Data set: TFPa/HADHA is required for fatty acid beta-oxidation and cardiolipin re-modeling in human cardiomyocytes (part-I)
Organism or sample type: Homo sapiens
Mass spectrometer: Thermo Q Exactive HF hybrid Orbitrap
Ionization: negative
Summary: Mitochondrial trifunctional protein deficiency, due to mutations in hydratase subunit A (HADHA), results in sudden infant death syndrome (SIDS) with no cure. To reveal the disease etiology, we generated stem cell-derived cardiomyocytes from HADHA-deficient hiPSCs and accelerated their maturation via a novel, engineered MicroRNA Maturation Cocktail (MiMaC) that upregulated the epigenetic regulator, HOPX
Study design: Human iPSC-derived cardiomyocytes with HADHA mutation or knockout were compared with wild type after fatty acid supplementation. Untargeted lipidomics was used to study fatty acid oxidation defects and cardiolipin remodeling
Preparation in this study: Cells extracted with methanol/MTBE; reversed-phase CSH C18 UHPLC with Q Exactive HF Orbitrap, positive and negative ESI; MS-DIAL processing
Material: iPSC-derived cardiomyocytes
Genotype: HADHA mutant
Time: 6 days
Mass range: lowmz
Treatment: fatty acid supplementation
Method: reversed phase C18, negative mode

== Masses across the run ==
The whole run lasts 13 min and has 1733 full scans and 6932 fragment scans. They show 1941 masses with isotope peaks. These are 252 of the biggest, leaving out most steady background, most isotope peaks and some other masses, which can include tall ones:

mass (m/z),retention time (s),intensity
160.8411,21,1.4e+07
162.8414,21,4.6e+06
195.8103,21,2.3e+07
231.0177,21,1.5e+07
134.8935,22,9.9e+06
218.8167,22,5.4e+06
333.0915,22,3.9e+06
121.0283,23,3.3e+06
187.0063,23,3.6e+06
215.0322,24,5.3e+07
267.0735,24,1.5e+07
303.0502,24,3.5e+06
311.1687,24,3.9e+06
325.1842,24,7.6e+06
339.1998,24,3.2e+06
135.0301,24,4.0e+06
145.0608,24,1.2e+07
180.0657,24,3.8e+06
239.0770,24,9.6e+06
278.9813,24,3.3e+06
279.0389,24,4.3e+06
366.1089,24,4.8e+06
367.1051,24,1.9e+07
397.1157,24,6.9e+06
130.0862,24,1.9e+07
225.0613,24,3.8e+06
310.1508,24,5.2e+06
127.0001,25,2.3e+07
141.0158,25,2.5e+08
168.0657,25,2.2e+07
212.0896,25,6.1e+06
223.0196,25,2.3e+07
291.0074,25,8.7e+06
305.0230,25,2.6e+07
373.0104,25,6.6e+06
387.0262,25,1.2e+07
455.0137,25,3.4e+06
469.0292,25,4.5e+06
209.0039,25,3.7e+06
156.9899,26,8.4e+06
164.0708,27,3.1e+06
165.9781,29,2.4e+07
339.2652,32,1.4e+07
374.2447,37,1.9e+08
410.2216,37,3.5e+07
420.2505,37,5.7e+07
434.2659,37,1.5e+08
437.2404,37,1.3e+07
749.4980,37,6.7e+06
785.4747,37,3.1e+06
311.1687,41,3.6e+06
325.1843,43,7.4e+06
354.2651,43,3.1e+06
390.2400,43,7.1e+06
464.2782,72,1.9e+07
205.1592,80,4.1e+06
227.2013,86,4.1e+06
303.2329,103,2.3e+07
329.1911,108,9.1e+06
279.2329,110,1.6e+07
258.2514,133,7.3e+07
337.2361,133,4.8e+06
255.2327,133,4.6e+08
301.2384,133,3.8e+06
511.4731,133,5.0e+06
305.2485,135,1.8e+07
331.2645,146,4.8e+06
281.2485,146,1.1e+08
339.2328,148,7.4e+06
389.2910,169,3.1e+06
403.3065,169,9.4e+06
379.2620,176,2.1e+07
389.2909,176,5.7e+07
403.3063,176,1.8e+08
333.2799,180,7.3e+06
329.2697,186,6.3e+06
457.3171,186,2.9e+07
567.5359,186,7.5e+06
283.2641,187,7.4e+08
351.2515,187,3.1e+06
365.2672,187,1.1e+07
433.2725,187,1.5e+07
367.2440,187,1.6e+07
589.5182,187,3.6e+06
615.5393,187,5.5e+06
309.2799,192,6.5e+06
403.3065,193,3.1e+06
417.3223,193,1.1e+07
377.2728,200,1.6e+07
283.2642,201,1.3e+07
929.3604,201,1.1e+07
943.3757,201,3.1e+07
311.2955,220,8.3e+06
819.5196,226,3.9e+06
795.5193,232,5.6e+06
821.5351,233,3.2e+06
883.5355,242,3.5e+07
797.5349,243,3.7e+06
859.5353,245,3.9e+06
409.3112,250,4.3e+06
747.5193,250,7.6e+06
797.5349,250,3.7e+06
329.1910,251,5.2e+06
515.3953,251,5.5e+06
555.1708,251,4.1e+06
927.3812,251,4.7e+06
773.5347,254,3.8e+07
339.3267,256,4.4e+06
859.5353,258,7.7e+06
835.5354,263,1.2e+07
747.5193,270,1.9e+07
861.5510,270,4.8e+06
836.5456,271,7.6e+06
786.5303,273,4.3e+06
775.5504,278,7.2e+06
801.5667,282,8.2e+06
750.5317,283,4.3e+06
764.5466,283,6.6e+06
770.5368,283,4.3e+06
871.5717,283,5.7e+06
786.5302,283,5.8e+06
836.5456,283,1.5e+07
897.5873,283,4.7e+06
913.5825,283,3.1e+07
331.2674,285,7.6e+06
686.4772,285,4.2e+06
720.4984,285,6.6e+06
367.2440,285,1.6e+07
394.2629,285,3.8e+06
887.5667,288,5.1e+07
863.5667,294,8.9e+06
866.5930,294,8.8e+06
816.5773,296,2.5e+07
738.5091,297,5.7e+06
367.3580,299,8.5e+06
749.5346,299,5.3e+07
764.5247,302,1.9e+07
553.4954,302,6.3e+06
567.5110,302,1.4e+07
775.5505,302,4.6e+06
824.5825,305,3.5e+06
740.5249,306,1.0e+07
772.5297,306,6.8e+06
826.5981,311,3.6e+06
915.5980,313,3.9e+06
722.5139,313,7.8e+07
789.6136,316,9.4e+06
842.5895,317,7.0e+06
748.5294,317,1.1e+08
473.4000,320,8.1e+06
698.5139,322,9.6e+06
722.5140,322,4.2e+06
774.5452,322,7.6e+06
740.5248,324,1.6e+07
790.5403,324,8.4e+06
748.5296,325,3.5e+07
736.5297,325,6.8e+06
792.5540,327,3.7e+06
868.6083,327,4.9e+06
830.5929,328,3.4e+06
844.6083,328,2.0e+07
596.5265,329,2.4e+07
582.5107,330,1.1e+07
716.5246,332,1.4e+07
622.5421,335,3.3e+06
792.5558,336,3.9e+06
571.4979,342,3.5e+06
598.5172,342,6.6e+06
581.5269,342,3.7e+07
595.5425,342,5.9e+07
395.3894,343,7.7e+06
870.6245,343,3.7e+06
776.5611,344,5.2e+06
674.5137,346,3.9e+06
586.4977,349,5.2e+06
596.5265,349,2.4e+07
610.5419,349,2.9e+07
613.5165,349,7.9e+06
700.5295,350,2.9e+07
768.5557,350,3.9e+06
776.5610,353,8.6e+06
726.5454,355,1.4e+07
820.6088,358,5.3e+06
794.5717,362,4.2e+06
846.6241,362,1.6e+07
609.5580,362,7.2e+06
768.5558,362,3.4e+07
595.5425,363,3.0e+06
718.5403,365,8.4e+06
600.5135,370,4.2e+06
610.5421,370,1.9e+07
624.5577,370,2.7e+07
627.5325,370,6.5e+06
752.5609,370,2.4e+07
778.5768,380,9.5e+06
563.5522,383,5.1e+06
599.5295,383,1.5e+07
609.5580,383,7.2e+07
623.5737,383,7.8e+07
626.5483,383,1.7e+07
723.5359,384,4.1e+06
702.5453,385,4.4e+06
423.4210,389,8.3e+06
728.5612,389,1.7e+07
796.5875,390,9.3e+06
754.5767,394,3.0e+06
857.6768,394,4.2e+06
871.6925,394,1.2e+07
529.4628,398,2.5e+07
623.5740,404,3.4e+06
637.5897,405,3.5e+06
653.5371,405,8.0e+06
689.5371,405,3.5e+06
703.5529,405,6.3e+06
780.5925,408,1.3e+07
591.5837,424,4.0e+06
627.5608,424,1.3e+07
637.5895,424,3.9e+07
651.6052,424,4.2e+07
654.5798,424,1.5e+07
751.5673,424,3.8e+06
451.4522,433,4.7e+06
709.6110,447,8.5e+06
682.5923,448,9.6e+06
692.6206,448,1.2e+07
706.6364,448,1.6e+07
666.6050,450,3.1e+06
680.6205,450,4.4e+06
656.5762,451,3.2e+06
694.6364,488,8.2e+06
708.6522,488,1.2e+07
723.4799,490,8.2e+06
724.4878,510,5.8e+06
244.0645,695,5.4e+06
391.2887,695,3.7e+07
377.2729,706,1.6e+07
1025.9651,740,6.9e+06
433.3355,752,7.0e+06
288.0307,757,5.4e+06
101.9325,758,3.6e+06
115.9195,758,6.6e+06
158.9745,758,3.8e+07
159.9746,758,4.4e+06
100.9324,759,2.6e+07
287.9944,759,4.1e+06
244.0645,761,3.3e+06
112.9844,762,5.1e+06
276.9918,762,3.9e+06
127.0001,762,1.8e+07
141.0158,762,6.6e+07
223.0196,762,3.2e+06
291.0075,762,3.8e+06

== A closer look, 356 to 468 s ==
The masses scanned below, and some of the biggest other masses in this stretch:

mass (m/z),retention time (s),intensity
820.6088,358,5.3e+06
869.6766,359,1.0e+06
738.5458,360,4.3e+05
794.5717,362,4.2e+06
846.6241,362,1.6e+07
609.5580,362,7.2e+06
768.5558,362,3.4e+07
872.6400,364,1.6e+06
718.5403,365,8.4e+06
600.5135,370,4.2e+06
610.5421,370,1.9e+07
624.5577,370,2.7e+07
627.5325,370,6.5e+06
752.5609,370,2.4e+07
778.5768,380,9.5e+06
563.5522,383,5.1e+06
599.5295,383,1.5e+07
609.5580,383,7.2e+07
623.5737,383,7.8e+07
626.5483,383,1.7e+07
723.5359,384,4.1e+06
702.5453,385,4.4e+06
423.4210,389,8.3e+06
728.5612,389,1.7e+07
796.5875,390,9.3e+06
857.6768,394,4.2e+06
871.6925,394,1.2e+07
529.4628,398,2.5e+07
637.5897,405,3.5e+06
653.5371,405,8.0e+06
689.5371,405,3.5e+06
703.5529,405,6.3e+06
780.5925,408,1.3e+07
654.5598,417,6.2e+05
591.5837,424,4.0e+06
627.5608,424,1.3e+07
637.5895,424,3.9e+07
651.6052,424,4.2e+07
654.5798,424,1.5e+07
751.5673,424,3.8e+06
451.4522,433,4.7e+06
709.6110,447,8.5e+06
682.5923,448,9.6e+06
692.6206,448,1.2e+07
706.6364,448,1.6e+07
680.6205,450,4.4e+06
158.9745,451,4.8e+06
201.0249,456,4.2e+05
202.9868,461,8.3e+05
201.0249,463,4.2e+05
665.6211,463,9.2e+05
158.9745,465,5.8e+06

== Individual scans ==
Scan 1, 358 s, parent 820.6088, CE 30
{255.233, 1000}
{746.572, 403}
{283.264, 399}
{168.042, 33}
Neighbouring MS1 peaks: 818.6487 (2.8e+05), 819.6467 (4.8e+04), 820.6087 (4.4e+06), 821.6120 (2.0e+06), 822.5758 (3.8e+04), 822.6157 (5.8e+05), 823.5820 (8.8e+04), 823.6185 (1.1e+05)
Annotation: [M+CH3COO]- of PC 16:0_18:0, C42H84NO8P (rule-based lipid annotation).

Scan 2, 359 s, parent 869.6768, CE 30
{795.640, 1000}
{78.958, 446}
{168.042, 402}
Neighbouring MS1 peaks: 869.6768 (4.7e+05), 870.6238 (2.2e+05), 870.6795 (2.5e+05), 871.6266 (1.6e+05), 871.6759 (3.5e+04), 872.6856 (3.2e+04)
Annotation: [M+CH3COO]- of SM 42:3;O2, C47H91N2O6P.

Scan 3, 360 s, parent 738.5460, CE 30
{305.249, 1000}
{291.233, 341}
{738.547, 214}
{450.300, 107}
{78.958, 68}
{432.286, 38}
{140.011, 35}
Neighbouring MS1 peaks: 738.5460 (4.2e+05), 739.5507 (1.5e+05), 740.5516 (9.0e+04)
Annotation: Likely formula C42H78NO7P ([M-H]-, ion C42H77NO7P-).

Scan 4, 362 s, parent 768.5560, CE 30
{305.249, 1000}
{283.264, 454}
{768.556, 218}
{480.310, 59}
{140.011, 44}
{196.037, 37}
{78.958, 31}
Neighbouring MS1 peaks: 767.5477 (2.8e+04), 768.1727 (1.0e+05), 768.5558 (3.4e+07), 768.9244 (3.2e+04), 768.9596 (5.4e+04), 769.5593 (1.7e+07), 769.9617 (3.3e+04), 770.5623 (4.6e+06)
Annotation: Lipid: PE 18:0_20:3 (C43H80NO8P, [M-H]-).

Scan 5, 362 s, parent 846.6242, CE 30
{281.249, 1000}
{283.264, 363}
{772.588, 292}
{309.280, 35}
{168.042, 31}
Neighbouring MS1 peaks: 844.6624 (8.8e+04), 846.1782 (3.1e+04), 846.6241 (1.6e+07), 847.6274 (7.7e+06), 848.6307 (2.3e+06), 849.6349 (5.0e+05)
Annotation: Fragments are those of a phosphatidylcholine. Mass fits PC 18:0_18:1, C44H86NO8P, as [M+CH3COO]-. Chain lengths come from the fragments; sn-positions and double-bond positions are open.

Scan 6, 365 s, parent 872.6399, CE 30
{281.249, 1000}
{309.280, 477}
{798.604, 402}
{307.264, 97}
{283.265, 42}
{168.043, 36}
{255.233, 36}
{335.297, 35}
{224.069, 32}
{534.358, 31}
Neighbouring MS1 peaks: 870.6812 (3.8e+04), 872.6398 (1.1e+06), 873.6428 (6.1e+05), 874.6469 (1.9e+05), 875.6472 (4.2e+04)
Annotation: [M+CH3COO]- of PC 18:1_20:1, C46H88NO8P (rule-based lipid annotation). Double-bond positions are not determined.

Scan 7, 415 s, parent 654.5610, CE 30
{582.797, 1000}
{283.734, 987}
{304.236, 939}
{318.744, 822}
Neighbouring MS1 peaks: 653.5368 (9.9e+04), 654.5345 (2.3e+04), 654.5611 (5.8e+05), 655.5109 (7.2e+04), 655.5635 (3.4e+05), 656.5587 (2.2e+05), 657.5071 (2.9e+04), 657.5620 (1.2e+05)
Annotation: Likely inorganic or metal-containing ion.

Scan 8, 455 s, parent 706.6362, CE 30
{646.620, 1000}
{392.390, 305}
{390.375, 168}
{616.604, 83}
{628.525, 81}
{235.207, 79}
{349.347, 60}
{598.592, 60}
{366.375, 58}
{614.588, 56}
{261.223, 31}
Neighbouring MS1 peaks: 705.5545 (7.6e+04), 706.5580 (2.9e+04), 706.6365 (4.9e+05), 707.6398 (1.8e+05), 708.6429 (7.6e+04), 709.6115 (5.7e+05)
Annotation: The ion is C44H84NO5-.

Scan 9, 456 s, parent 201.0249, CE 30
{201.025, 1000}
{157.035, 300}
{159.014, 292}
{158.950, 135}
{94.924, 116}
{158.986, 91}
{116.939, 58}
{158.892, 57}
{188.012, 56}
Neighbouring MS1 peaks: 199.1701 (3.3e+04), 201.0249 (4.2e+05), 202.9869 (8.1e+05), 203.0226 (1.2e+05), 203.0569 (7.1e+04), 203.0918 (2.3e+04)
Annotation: Likely inorganic or metal-containing ion.

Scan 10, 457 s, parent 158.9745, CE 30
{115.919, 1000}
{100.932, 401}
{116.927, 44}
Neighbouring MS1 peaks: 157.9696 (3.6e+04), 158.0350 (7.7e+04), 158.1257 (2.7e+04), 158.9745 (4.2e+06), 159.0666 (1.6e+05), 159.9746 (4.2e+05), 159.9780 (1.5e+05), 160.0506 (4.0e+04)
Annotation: Likely inorganic or metal-containing ion.

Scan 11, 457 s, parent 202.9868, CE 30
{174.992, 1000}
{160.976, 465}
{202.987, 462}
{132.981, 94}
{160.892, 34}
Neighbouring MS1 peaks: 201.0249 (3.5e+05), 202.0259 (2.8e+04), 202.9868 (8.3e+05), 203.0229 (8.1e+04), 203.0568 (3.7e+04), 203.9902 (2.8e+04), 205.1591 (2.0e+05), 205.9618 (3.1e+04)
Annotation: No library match. Formula candidates: C5H4N2O5P- 0.48. Neutral losses: CO to 174.992, C2H2O to 160.976.

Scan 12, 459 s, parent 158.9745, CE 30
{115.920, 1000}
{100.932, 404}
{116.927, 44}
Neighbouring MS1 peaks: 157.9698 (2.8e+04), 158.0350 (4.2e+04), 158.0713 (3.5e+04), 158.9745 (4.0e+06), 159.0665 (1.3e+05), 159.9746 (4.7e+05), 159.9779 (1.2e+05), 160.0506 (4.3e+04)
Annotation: Likely inorganic or metal-containing ion.

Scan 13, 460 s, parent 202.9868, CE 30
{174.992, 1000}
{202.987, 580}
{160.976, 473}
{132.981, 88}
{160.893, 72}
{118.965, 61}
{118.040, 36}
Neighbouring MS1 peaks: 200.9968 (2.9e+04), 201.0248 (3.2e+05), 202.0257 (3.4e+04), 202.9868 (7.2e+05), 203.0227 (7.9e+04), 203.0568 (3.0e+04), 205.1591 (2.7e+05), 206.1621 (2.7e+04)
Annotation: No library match. Formula candidates: C6H4ClN2O4- 0.46. Neutral losses: CO to 174.992, C2H2O to 160.976.

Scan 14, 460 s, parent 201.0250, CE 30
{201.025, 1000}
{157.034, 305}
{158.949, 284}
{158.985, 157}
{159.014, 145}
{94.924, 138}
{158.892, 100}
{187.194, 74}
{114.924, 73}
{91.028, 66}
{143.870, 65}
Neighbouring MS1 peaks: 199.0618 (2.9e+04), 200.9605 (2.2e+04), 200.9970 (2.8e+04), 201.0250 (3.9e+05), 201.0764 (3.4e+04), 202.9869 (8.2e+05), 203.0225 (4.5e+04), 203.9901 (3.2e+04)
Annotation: Likely inorganic or metal-containing ion.

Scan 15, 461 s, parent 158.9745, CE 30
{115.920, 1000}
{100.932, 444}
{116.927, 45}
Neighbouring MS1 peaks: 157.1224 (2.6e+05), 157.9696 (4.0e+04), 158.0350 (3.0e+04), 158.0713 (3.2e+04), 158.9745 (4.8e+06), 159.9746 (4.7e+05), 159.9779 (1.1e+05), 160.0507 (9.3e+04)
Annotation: Likely inorganic or metal-containing ion.

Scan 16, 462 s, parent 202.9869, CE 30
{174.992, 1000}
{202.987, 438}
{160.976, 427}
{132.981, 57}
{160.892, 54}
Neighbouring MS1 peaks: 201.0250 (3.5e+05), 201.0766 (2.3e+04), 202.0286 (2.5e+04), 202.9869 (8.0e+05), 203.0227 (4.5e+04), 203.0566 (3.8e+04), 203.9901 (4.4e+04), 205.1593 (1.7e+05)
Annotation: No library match. Formula candidates: C5H4N2O5P- 0.68. Neutral losses: CO to 174.992, C2H2O to 160.976.

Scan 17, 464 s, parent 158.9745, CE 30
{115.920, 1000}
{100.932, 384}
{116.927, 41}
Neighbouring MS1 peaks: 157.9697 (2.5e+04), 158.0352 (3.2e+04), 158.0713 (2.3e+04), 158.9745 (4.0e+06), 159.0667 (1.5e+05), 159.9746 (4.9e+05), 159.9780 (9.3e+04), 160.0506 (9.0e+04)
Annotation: Likely inorganic or metal-containing ion.

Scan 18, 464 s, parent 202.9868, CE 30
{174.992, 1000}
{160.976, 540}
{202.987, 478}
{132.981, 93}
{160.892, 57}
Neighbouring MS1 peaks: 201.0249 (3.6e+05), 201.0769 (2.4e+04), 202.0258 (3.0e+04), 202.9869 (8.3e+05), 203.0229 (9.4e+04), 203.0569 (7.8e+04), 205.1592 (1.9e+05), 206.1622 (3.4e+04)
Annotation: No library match. Formula candidates: C6H4ClN2O4- 0.44. Neutral losses: CO to 174.992, C2H2O to 160.976.

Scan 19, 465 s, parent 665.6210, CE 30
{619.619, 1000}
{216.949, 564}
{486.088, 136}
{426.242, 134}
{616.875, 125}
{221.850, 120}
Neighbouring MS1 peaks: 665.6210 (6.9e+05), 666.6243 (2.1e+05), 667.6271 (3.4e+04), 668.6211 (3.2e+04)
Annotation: Likely inorganic or metal-containing ion.

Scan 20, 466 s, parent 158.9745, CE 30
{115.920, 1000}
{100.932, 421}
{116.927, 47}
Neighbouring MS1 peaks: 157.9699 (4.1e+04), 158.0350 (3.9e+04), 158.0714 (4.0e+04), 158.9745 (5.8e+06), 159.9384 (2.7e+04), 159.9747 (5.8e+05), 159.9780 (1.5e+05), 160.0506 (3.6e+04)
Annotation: Likely inorganic or metal-containing ion.

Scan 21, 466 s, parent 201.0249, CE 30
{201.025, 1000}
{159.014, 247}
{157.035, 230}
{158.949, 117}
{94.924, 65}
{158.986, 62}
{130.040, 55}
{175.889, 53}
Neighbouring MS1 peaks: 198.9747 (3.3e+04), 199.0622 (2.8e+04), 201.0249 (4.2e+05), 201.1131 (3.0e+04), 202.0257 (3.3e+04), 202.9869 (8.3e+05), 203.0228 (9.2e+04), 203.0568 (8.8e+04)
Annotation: Likely inorganic or metal-containing ion.

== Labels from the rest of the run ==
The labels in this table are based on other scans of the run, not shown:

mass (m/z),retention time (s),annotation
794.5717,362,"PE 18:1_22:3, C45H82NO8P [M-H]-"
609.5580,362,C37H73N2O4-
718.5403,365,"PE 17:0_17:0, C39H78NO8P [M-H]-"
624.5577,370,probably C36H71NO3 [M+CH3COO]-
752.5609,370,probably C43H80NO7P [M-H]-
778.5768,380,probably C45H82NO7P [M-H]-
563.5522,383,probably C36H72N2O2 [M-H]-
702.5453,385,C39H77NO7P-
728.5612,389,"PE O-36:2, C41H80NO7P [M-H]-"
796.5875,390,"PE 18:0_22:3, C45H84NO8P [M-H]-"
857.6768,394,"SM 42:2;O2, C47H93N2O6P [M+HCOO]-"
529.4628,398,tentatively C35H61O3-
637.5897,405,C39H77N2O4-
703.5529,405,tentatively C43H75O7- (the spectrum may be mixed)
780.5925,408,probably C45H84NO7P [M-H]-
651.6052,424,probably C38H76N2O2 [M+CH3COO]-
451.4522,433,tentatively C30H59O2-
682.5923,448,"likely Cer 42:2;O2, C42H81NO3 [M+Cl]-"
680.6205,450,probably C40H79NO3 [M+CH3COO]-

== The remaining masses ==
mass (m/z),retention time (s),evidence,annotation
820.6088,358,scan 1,"PC 16:0_18:0, C42H84NO8P [M+CH3COO]-"
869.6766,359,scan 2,"SM 42:3;O2, C47H91N2O6P [M+CH3COO]-"
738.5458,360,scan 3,probably C42H78NO7P [M-H]-
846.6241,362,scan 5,"PC 18:0_18:1, C44H86NO8P [M+CH3COO]-"
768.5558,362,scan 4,"PE 18:0_20:3, C43H80NO8P [M-H]-"
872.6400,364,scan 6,"PC 18:1_20:1, C46H88NO8P [M+CH3COO]-"
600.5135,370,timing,probably [M+Cl]- of the molecule that gives 624.5577 (C36H71NO3)
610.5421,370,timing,probably [M+HCOO]- of the molecule that gives 624.5577 (C36H71NO3)
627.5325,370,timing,probably [M+NO3]- of the molecule that gives 624.5577 (C36H71NO3)
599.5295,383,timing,probably [M+Cl]- of the molecule that gives 563.5522 (C36H72N2O2)
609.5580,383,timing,probably [M+HCOO]- of the molecule that gives 563.5522 (C36H72N2O2)
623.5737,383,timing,probably [M+CH3COO]- of the molecule that gives 563.5522 (C36H72N2O2)
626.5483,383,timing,probably [M+NO3]- of the molecule that gives 563.5522 (C36H72N2O2)
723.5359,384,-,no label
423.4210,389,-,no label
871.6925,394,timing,probably [M+CH3COO]- of the molecule that gives 857.6768 (SM 42:2;O2)
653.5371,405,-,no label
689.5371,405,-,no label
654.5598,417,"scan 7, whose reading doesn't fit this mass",no label
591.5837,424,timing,probably [M-H]- of the molecule that gives 651.6052 (C38H76N2O2)
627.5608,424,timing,probably [M+Cl]- of the molecule that gives 651.6052 (C38H76N2O2)
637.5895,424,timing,probably [M+HCOO]- of the molecule that gives 651.6052 (C38H76N2O2)
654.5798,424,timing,probably [M+NO3]- of the molecule that gives 651.6052 (C38H76N2O2)
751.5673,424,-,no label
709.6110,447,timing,probably [M+NO3]- of the molecule that gives 682.5923 (likely Cer 42:2;O2)
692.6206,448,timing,probably [M+HCOO]- of the molecule that gives 682.5923 (likely Cer 42:2;O2)
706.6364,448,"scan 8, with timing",probably [M+CH3COO]- of the molecule that gives 682.5923 (likely Cer 42:2;O2)
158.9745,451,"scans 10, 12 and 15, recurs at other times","probably an inorganic or metal-containing ion (perhaps background, or a peak's tail)"
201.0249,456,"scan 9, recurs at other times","probably an inorganic or metal-containing ion (perhaps background, or a peak's tail)"
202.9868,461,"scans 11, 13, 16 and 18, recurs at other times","no label (perhaps background, or a peak's tail)"
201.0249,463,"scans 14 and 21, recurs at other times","probably an inorganic or metal-containing ion (perhaps background, or a peak's tail)"
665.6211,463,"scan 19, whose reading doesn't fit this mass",no label
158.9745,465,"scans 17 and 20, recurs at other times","probably an inorganic or metal-containing ion (perhaps background, or a peak's tail)"

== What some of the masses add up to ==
- At 370 s, 4 masses probably come from one molecule, C36H71NO3: 624.5577 [M+CH3COO]-, 610.5421 [M+HCOO]-, 600.5135 [M+Cl]- and 627.5325 [M+NO3]-.
- At 383 s, 5 masses probably come from one molecule, C36H72N2O2: 563.5522 [M-H]-, 609.5580 [M+HCOO]-, 623.5737 [M+CH3COO]-, 599.5295 [M+Cl]- and 626.5483 [M+NO3]-.
- At 394 s, 2 masses probably come from one molecule, SM 42:2;O2 (C47H93N2O6P): 857.6768 [M+HCOO]- and 871.6925 [M+CH3COO]-.
- At 424 s, 5 masses probably come from one molecule, C38H76N2O2: 651.6052 [M+CH3COO]-, 591.5837 [M-H]-, 637.5895 [M+HCOO]-, 627.5608 [M+Cl]- and 654.5798 [M+NO3]-.
- At 448 s, 4 masses probably come from one molecule, likely Cer 42:2;O2 (C42H81NO3): 682.5923 [M+Cl]-, 692.6206 [M+HCOO]-, 706.6364 [M+CH3COO]- and 709.6110 [M+NO3]-.